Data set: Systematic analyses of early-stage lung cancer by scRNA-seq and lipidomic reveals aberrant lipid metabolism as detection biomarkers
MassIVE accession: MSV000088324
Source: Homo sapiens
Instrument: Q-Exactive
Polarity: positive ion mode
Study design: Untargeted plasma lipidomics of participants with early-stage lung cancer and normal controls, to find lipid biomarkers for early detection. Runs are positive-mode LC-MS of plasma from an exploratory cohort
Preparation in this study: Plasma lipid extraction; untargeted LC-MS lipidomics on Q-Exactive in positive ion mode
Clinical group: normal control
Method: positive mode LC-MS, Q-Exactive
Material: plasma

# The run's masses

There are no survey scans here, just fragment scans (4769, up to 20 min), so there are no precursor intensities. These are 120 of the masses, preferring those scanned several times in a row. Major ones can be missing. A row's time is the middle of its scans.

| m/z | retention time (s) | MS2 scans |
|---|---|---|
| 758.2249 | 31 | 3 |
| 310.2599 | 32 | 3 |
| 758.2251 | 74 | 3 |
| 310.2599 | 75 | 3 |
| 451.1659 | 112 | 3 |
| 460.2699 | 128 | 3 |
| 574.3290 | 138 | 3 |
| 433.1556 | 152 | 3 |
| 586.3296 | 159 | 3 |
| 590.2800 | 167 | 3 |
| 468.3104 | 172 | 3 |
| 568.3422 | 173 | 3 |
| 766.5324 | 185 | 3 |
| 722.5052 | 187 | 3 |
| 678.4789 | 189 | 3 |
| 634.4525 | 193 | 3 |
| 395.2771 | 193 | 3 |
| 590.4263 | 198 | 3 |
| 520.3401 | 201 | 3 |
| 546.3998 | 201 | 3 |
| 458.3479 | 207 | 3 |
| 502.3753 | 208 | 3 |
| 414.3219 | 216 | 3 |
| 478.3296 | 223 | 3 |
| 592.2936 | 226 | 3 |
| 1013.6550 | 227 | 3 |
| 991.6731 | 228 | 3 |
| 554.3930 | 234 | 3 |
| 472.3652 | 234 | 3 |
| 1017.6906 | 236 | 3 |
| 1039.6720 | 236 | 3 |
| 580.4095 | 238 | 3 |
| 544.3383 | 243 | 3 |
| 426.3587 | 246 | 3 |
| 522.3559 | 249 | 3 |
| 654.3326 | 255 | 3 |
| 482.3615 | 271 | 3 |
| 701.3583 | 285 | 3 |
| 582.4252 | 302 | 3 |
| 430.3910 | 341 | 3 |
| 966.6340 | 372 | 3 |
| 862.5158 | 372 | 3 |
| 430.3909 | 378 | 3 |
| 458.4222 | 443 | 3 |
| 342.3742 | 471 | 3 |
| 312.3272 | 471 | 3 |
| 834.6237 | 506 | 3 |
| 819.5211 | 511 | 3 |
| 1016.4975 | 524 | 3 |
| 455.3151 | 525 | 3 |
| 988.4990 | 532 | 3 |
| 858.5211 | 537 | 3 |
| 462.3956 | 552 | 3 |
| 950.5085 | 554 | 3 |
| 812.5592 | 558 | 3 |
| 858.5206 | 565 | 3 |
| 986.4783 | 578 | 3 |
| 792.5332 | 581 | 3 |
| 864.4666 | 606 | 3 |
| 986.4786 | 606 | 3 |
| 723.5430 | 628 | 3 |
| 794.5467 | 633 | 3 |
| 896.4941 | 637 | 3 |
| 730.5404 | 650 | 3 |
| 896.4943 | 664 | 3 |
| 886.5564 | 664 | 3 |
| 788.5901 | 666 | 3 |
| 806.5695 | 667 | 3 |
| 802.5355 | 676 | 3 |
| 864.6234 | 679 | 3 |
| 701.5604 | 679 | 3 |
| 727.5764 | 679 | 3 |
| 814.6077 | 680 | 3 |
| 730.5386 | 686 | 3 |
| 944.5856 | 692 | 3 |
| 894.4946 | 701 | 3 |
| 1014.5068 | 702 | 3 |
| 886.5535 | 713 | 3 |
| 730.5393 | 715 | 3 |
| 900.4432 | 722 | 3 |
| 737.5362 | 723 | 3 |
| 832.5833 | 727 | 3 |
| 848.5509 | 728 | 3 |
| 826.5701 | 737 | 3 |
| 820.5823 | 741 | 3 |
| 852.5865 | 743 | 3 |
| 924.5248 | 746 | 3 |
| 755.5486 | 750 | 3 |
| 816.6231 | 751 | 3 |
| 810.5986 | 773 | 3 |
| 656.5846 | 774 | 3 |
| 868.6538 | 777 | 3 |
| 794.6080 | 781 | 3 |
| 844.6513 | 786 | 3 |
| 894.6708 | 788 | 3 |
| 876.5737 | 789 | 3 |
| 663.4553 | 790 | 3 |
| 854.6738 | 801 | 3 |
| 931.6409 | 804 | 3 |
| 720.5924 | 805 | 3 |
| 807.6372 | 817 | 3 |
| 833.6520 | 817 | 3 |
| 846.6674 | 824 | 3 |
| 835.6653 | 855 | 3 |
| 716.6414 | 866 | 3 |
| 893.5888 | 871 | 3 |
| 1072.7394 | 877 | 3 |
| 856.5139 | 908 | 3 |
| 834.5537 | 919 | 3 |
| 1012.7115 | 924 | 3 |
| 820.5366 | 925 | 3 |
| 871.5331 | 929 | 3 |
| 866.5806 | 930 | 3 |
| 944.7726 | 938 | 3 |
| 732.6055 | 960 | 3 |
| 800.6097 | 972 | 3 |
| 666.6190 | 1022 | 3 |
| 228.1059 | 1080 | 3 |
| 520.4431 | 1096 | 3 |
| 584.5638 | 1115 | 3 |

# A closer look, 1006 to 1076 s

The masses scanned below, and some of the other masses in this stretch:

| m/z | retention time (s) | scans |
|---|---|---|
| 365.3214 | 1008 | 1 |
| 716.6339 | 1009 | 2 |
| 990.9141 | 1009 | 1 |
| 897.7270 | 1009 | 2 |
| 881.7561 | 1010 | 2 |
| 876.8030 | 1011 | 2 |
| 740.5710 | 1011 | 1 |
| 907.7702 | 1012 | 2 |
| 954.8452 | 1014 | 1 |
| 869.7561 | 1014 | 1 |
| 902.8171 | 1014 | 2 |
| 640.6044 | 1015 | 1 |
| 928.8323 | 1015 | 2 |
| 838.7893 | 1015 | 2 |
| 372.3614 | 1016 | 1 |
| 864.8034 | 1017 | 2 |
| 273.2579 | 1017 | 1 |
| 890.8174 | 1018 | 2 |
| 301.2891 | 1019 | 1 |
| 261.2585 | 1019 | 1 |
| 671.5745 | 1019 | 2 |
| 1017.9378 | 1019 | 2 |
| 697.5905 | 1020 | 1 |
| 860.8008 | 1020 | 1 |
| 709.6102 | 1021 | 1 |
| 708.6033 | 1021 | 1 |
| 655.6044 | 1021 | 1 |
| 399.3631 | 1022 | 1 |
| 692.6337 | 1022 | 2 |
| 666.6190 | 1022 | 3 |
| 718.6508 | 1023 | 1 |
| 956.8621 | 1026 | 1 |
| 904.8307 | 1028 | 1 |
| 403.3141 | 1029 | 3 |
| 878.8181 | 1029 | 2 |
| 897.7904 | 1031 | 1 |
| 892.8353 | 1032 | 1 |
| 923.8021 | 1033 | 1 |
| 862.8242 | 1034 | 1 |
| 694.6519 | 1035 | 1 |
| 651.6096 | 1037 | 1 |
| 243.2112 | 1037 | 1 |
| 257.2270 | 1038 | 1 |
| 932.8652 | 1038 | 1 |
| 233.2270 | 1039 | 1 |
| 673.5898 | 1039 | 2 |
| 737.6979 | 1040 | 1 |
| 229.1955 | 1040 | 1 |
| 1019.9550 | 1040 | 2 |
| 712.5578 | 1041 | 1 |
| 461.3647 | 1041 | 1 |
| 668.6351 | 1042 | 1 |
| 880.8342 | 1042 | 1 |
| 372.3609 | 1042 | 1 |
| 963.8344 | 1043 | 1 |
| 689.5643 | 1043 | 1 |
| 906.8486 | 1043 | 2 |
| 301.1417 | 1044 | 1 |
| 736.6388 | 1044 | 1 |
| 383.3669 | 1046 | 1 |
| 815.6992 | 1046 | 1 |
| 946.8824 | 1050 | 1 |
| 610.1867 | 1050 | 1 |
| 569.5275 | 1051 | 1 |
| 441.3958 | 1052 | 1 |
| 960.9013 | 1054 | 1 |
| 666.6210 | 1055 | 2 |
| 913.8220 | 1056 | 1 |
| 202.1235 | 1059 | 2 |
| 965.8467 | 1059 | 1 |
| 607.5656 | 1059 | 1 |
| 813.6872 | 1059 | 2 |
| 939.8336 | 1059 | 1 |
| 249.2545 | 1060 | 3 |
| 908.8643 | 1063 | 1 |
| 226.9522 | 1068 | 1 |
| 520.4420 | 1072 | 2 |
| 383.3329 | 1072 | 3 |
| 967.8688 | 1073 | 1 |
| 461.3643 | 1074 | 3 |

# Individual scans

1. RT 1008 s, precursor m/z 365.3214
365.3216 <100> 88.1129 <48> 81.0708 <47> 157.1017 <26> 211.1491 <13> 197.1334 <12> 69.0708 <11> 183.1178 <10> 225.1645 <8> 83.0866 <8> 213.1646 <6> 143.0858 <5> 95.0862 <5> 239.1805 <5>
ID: Fragments with one fitting formula: 95.0862 C7H11+, 88.1129 C5H14N+, 83.0866 C6H11+, 81.0708 C6H9+, 69.0708 C5H9+.

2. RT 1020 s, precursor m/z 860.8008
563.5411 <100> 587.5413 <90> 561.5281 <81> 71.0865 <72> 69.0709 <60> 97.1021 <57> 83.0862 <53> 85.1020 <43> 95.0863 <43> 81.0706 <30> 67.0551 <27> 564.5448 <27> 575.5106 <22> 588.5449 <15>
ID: Peaks explained: 587.5413 C39H71O3+, 563.5411 C37H71O3+, 561.5281 C37H69O3+. Ion C55H106NO5+, likely [M+NH4]+ of C55H102O5; structure open. Confidence 0.96. Class: Glycerolipids.

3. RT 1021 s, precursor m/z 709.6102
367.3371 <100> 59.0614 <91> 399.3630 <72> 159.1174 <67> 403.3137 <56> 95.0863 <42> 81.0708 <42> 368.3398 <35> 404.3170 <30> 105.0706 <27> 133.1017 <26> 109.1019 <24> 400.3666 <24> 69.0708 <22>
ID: Best ion formula, uncertain: C44H83ClNO3+. The selected precursor is its M+1 isotope peak. Confidence 0.84.

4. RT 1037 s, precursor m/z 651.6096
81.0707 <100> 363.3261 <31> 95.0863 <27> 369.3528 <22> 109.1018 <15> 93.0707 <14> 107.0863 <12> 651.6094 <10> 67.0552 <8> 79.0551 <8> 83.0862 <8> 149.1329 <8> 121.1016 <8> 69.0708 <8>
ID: Fragments: 369.3528 C27H45+, 363.3261 C24H43O2+, 109.1018 C8H13+, 95.0863 C7H11+, 93.0707 C7H9+, 81.0707 C6H9+. Tentatively the lipid CE 18:1 (C45H78O2, [M+H]+). Confidence 0.59.

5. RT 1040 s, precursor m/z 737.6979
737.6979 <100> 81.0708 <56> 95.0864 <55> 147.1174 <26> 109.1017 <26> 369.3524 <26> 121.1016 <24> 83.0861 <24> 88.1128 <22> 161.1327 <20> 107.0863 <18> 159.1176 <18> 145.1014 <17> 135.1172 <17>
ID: Fragments with one fitting formula: 121.1016 C9H13+, 109.1017 C8H13+, 95.0864 C7H11+, 83.0861 C6H11+, 81.0708 C6H9+.

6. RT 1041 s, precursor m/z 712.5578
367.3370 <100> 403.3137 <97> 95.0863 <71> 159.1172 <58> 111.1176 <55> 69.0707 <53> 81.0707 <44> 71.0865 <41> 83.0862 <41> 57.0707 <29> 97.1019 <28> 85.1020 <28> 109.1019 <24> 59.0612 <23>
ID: Fragments with one fitting formula: 111.1176 C8H15+, 95.0863 C7H11+, 81.0707 C6H9+, 71.0865 C5H11+, 69.0707 C5H9+.

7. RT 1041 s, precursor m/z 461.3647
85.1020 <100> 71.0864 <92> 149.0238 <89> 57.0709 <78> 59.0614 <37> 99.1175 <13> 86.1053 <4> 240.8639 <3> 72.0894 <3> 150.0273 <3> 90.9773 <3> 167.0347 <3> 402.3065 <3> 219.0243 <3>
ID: Fragments: 149.0238 C8H5O3+, 85.1020 C6H13+, 71.0864 C5H11+, 57.0709 C4H9+. [M+H]+ of C29H48O4; a weak lead is CC(C)CCCCCCCCOC(=O)c1ccccc1C(=O)OCCCCCCCC(C)C or something close to it. Confidence 0.51. Class: Benzene and substituted derivatives.
Candidates for C29H48O4 [M+H]+, with the chance of each: CC(C)CCCCCCCCOC(=O)c1ccccc1C(=O)OCCCCCCCC(C)C (8%) | 1-O-decyl 2-O-undecyl benzene-1,2-dicarboxylate, CCCCCCCCCCCOC(=O)c1ccccc1C(=O)OCCCCCCCCCC (8%) | CC(C)CCCCCCCCCCOC(=O)c1ccccc1C(=O)OCCCCCC(C)C (5%) | 1-O-decyl 2-O-(9-methyldecyl) benzene-1,2-dicarboxylate, CCCCCCCCCCOC(=O)c1ccccc1C(=O)OCCCCCCCCC(C)C (4%) | 2-O-(8-methylnonyl) 1-O-undecyl benzene-1,2-dicarboxylate, CCCCCCCCCCCOC(=O)c1ccccc1C(=O)OCCCCCCCC(C)C (3%) | other (72%)

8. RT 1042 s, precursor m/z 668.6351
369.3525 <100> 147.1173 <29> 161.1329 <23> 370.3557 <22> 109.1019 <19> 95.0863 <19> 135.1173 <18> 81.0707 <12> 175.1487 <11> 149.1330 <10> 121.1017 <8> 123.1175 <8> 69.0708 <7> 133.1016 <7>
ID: cholesteryl ester; CE 18:1; C45H78O2; [M+NH4]+.

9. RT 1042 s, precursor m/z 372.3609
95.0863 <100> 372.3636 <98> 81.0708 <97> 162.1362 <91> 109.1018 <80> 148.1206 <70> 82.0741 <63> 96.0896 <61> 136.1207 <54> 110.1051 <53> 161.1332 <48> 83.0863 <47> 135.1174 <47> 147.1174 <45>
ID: Fragments with one fitting formula: 135.1174 C10H15+, 109.1018 C8H13+, 95.0863 C7H11+, 83.0863 C6H11+, 81.0708 C6H9+.

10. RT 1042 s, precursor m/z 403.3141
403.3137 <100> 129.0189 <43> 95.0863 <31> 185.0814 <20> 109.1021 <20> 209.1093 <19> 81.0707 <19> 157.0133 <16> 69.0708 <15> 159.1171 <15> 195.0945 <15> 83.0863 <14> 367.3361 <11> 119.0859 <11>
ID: Fragments with one fitting formula: 109.1021 C8H13+, 95.0863 C7H11+, 83.0863 C6H11+, 81.0707 C6H9+, 69.0708 C5H9+.

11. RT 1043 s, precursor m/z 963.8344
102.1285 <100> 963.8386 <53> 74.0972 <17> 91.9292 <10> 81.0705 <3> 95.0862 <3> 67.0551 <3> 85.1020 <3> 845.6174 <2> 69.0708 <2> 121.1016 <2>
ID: Best ion formula, uncertain: C61H112NaO6+. A better scan would help confirm this. Some main peaks are unassigned, so the spectrum may be mixed.

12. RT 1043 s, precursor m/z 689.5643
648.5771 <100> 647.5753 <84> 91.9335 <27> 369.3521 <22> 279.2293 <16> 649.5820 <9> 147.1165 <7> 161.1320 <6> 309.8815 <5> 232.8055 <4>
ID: Elutes with scan 8, and together they fit one molecule, C45H78O2, as [M+NH4]+ there and [M+K]+ here. So this ion is probably C45H78KO2+.

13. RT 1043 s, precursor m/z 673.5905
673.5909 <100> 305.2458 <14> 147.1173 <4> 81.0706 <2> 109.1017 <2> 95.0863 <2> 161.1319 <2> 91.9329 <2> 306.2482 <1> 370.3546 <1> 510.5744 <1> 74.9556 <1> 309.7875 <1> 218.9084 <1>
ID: Appears at about the same time as scan 8, and together they fit one molecule, C45H78O2, as [M+NH4]+ there and [M+Na]+ here. So this ion is probably C45H78NaO2+.

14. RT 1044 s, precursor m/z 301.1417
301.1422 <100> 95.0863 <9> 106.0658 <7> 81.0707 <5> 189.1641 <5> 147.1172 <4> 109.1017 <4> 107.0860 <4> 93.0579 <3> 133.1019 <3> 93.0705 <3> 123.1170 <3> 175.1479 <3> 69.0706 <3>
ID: Best ion formula, uncertain: C16H22NaO4+. A better scan would help confirm this. Confidence 0.74.

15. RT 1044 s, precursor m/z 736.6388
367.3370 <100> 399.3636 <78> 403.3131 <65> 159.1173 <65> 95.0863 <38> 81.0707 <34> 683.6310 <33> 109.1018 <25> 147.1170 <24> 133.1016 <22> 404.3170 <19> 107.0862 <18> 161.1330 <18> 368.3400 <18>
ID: Fragments with one fitting formula: 109.1018 C8H13+, 107.0862 C8H11+, 95.0863 C7H11+, 81.0707 C6H9+.

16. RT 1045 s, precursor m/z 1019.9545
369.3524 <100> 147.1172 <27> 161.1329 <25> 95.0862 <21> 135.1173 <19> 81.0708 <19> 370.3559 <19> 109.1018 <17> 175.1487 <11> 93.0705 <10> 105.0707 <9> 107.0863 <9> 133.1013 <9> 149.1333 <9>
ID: [M+H]+ of C72H122O2; a weak lead is CC(C)CCCC(C)C1CCC2C3CC=C4CC(CCCCCCCCC=CCCCCCCCC(=O)OC5CCC6(C)C(=CCC7C6CCC6(C)C(C(C)CCCC(C)C)CCC76)C5)CCC4(C)C3CCC12C or something close to it. A better scan would help confirm this. Confidence 0.60.

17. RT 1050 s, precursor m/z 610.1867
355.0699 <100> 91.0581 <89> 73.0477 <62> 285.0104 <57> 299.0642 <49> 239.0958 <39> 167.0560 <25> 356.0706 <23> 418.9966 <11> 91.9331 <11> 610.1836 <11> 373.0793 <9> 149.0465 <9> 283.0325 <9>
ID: Reads as siloxane background ion. Confidence 0.95.

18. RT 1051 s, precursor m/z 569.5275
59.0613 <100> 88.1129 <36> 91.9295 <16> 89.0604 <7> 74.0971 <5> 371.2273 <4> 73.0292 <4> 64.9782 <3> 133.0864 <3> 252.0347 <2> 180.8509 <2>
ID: Best ion formula, uncertain: C34H69N2O4+. This ion alone may not settle the call. Confidence 0.81.

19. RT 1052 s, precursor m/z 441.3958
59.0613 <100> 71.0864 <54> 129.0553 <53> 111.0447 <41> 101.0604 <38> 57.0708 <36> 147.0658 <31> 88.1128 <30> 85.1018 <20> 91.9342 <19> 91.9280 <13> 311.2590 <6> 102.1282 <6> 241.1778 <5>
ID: Ion C27H53O4+, likely [M+H]+ of C27H52O4; structure open. Confidence 0.90. Class: Fatty Acyls.
Candidates for C27H52O4 [M+H]+, with the chance of each: CCCCCCCCCCCCCOC(=O)CCCCC(=O)OCCCCCCCC (in silico) (14%) | other (86%)

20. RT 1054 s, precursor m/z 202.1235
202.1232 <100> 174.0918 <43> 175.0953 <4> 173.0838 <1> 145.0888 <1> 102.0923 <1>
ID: [M+H]+ of C13H15NO; best candidate, uncertain: 6-ethoxy-2,4-dimethylquinoline, CCOc1ccc2nc(C)cc(C)c2c1. Confidence 0.67.
Candidates for C13H15NO [M+H]+, with the chance of each: 6-ethoxy-2,4-dimethylquinoline, CCOc1ccc2nc(C)cc(C)c2c1 (67%) | other (33%)

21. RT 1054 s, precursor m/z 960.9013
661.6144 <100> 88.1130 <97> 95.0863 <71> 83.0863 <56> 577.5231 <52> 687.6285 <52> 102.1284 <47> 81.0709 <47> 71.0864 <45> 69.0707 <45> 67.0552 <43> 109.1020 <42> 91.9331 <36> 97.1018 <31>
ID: Composition C61H118NO6+; not identified further. A better scan would help confirm this. Confidence 0.96.

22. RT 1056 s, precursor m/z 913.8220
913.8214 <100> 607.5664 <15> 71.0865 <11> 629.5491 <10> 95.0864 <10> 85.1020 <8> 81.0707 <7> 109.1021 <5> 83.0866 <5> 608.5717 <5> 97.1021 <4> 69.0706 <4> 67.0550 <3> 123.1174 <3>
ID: Fragments: 629.5491 C39H74NaO4+, 109.1021 C8H13+, 95.0864 C7H11+, 85.1020 C6H13+, 81.0707 C6H9+, 71.0865 C5H11+. Best ion formula, uncertain: C57H110NaO6+.

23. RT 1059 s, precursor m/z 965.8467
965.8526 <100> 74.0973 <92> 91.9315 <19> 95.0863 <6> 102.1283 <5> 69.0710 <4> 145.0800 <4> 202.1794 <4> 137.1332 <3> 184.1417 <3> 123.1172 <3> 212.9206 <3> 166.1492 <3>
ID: Best ion formula, uncertain: C61H114NaO6+. This ion alone may not settle the call. Some main peaks are unassigned, so the spectrum may be mixed.

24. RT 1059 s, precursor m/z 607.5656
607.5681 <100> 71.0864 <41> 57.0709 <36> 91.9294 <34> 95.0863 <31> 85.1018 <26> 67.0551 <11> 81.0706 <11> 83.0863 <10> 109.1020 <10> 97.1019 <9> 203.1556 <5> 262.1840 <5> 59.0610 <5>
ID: Fragments: 95.0863 C7H11+, 85.1018 C6H13+, 81.0706 C6H9+, 71.0864 C5H11+, 67.0551 C5H7+, 57.0709 C4H9+. Ion C39H75O4+, likely [M+H-H2O]+ of C39H76O5; structure open. Confidence 0.85. Class: Glycerolipids.

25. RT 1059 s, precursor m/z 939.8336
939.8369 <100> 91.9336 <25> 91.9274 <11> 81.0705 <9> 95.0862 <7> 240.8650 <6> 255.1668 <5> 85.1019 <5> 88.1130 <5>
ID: Best ion formula, uncertain: C56H111N2O8+. A better scan would help confirm this.

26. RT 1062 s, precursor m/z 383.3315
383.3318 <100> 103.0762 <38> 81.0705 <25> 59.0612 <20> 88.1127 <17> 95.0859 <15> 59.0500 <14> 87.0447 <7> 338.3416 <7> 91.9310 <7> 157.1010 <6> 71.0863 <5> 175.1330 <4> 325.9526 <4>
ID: Fragments with one fitting formula: 95.0859 C7H11+, 88.1127 C5H14N+, 81.0705 C6H9+, 59.0612 C2H7N2+, 59.0500 C3H7O+.

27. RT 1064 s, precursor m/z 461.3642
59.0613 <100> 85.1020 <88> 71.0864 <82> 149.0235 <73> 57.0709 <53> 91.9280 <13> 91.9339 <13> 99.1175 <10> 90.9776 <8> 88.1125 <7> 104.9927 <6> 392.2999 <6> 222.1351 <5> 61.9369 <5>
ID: Fragments: 149.0235 C8H5O3+, 99.1175 C7H15+, 85.1020 C6H13+, 71.0864 C5H11+, 57.0709 C4H9+. Composition C29H49O4+; not identified further. Confidence 1.00. Class: Benzene and substituted derivatives.

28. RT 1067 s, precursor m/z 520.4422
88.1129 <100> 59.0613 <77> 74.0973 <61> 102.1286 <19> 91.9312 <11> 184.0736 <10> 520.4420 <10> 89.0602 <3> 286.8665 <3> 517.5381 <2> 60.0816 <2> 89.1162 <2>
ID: Fragments with one fitting formula: 102.1286 C6H16N+, 88.1129 C5H14N+, 74.0973 C4H12N+, 59.0613 C2H7N2+.

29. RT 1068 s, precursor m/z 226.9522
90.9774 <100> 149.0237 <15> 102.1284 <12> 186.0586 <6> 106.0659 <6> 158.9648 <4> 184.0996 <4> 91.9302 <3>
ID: Reads as salt cluster ion. Confidence 0.97.

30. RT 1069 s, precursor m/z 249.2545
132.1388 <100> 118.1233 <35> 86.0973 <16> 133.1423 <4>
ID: Fragments with one fitting formula: 132.1388 C7H18NO+, 118.1233 C6H16NO+.

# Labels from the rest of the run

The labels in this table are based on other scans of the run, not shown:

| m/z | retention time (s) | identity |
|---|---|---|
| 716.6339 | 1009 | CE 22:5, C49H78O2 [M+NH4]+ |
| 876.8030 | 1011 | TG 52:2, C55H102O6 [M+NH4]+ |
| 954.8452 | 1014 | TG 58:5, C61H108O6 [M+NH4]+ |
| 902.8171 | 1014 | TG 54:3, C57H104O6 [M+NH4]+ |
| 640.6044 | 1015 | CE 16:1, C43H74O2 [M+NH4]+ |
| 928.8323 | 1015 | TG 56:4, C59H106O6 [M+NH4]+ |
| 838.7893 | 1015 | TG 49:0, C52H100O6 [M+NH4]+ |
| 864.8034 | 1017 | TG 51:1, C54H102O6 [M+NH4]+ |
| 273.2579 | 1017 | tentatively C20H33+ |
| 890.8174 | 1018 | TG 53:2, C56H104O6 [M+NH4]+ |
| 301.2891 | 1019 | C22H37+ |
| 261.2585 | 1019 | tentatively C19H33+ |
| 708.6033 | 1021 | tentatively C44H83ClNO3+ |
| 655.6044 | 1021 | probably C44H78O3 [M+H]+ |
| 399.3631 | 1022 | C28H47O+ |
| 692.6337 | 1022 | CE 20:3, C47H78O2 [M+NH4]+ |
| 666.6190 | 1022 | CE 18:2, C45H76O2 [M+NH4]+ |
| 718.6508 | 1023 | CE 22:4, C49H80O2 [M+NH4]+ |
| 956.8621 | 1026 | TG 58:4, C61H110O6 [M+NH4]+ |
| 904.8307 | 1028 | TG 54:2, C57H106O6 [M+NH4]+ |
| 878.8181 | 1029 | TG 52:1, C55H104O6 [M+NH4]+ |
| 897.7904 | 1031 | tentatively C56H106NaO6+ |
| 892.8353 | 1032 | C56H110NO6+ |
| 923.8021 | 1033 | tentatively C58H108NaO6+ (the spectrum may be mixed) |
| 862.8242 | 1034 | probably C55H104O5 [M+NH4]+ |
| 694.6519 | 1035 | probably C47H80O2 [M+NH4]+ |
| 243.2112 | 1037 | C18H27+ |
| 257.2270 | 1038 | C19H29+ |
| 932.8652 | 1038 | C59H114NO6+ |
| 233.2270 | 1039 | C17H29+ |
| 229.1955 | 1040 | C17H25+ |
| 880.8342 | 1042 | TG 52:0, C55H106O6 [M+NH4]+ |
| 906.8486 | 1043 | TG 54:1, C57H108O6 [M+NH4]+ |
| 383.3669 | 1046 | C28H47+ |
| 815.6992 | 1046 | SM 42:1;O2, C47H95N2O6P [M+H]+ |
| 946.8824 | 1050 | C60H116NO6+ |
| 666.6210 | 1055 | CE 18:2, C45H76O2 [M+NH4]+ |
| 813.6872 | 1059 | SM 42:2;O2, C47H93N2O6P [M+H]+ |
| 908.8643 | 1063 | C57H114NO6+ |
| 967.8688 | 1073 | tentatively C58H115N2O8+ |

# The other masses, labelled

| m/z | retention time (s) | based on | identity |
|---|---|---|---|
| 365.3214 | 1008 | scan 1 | unassigned |
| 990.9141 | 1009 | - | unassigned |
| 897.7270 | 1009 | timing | probably [M+K]+ of the molecule that gives 876.8030 (TG 52:2) |
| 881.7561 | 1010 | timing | probably [M+Na]+ of the molecule that gives 876.8030 (TG 52:2) |
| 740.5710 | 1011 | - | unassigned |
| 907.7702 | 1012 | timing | probably [M+Na]+ of the molecule that gives 902.8171 (TG 54:3) |
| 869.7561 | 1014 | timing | probably [M+Na]+ of the molecule that gives 864.8034 (TG 51:1) |
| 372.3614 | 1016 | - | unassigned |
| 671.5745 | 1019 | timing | probably [M+Na]+ of the molecule that gives 666.6190 (CE 18:2) |
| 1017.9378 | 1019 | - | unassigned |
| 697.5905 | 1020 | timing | probably [M+Na]+ of the molecule that gives 692.6337 (CE 20:3) |
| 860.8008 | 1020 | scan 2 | probably C55H102O5 [M+NH4]+ |
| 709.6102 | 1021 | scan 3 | perhaps an isotope peak of C44H83ClNO3+ |
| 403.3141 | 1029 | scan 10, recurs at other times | unassigned (perhaps background, or a peak's tail) |
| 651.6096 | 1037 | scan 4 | tentatively CE 18:1, C45H78O2 [M+H]+ |
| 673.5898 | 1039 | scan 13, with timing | probably [M+Na]+ of the molecule that gives 668.6351 (CE 18:1) |
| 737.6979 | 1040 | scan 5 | unassigned |
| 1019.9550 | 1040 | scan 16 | tentatively CC(C)CCCC(C)C1CCC2C3CC=C4CC(CCCCCCCCC=CCCCCCCCC(=O)OC5CCC6(C)C(=CCC7C6CCC6(C)C(C(C)CCCC(C)C)CCC76)C5)CCC4(C)C3CCC12C or an isomer, C72H122O2 [M+H]+ |
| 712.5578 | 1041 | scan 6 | unassigned |
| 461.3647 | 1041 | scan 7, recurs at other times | tentatively CC(C)CCCCCCCCOC(=O)c1ccccc1C(=O)OCCCCCCCC(C)C or an isomer, C29H48O4 [M+H]+, usually a lab contaminant (perhaps background, or a peak's tail) |
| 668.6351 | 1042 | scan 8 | CE 18:1, C45H78O2 [M+NH4]+ |
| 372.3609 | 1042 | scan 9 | unassigned |
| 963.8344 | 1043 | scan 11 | tentatively C61H112NaO6+ (the spectrum may be mixed) |
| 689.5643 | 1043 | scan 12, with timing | probably [M+K]+ of the molecule that gives 668.6351 (CE 18:1) |
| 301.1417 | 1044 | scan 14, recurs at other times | tentatively C16H22NaO4+ (perhaps background, or a peak's tail) |
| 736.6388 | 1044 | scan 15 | unassigned |
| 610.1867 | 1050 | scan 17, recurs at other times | probably a siloxane background ion (perhaps background, or a peak's tail) |
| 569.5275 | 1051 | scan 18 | tentatively C34H69N2O4+ |
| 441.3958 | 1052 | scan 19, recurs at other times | probably C27H52O4 [M+H]+ (perhaps background, or a peak's tail) |
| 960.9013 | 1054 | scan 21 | probably C61H118NO6+ |
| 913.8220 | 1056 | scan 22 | tentatively C57H110NaO6+ |
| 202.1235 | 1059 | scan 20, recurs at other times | tentatively 6-ethoxy-2,4-dimethylquinoline, C13H15NO [M+H]+ (perhaps background, or a peak's tail) |
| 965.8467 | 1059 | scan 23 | tentatively C61H114NaO6+ (the spectrum may be mixed) |
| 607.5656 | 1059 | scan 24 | probably C39H76O5 [M+H-H2O]+ |
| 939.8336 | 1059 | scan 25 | tentatively C56H111N2O8+ |
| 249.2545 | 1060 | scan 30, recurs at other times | unassigned (perhaps background, or a peak's tail) |
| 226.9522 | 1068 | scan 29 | probably a salt cluster ion |
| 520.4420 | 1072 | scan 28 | unassigned |
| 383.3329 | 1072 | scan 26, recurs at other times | unassigned (perhaps background, or a peak's tail) |
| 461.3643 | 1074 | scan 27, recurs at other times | C29H49O4+ (perhaps background, or a peak's tail) |

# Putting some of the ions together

- At 1011 s, 3 masses probably come from one molecule, TG 52:2 (C55H102O6): 876.8030 [M+NH4]+, 881.7561 [M+Na]+ and 897.7270 [M+K]+.
- At 1014 s, 2 masses probably come from one molecule, TG 54:3 (C57H104O6): 902.8171 [M+NH4]+ and 907.7702 [M+Na]+.
- At 1017 s, 2 masses probably come from one molecule, TG 51:1 (C54H102O6): 864.8034 [M+NH4]+ and 869.7561 [M+Na]+.
- At 1022 s, 2 masses probably come from one molecule, CE 20:3 (C47H78O2): 692.6337 [M+NH4]+ and 697.5905 [M+Na]+.
- At 1022 s, 2 masses probably come from one molecule, CE 18:2 (C45H76O2): 666.6190 [M+NH4]+ and 671.5745 [M+Na]+.
- At 1042 s, 3 masses probably come from one molecule, CE 18:1 (C45H78O2): 668.6351 [M+NH4]+, 673.5898 [M+Na]+ and 689.5643 [M+K]+.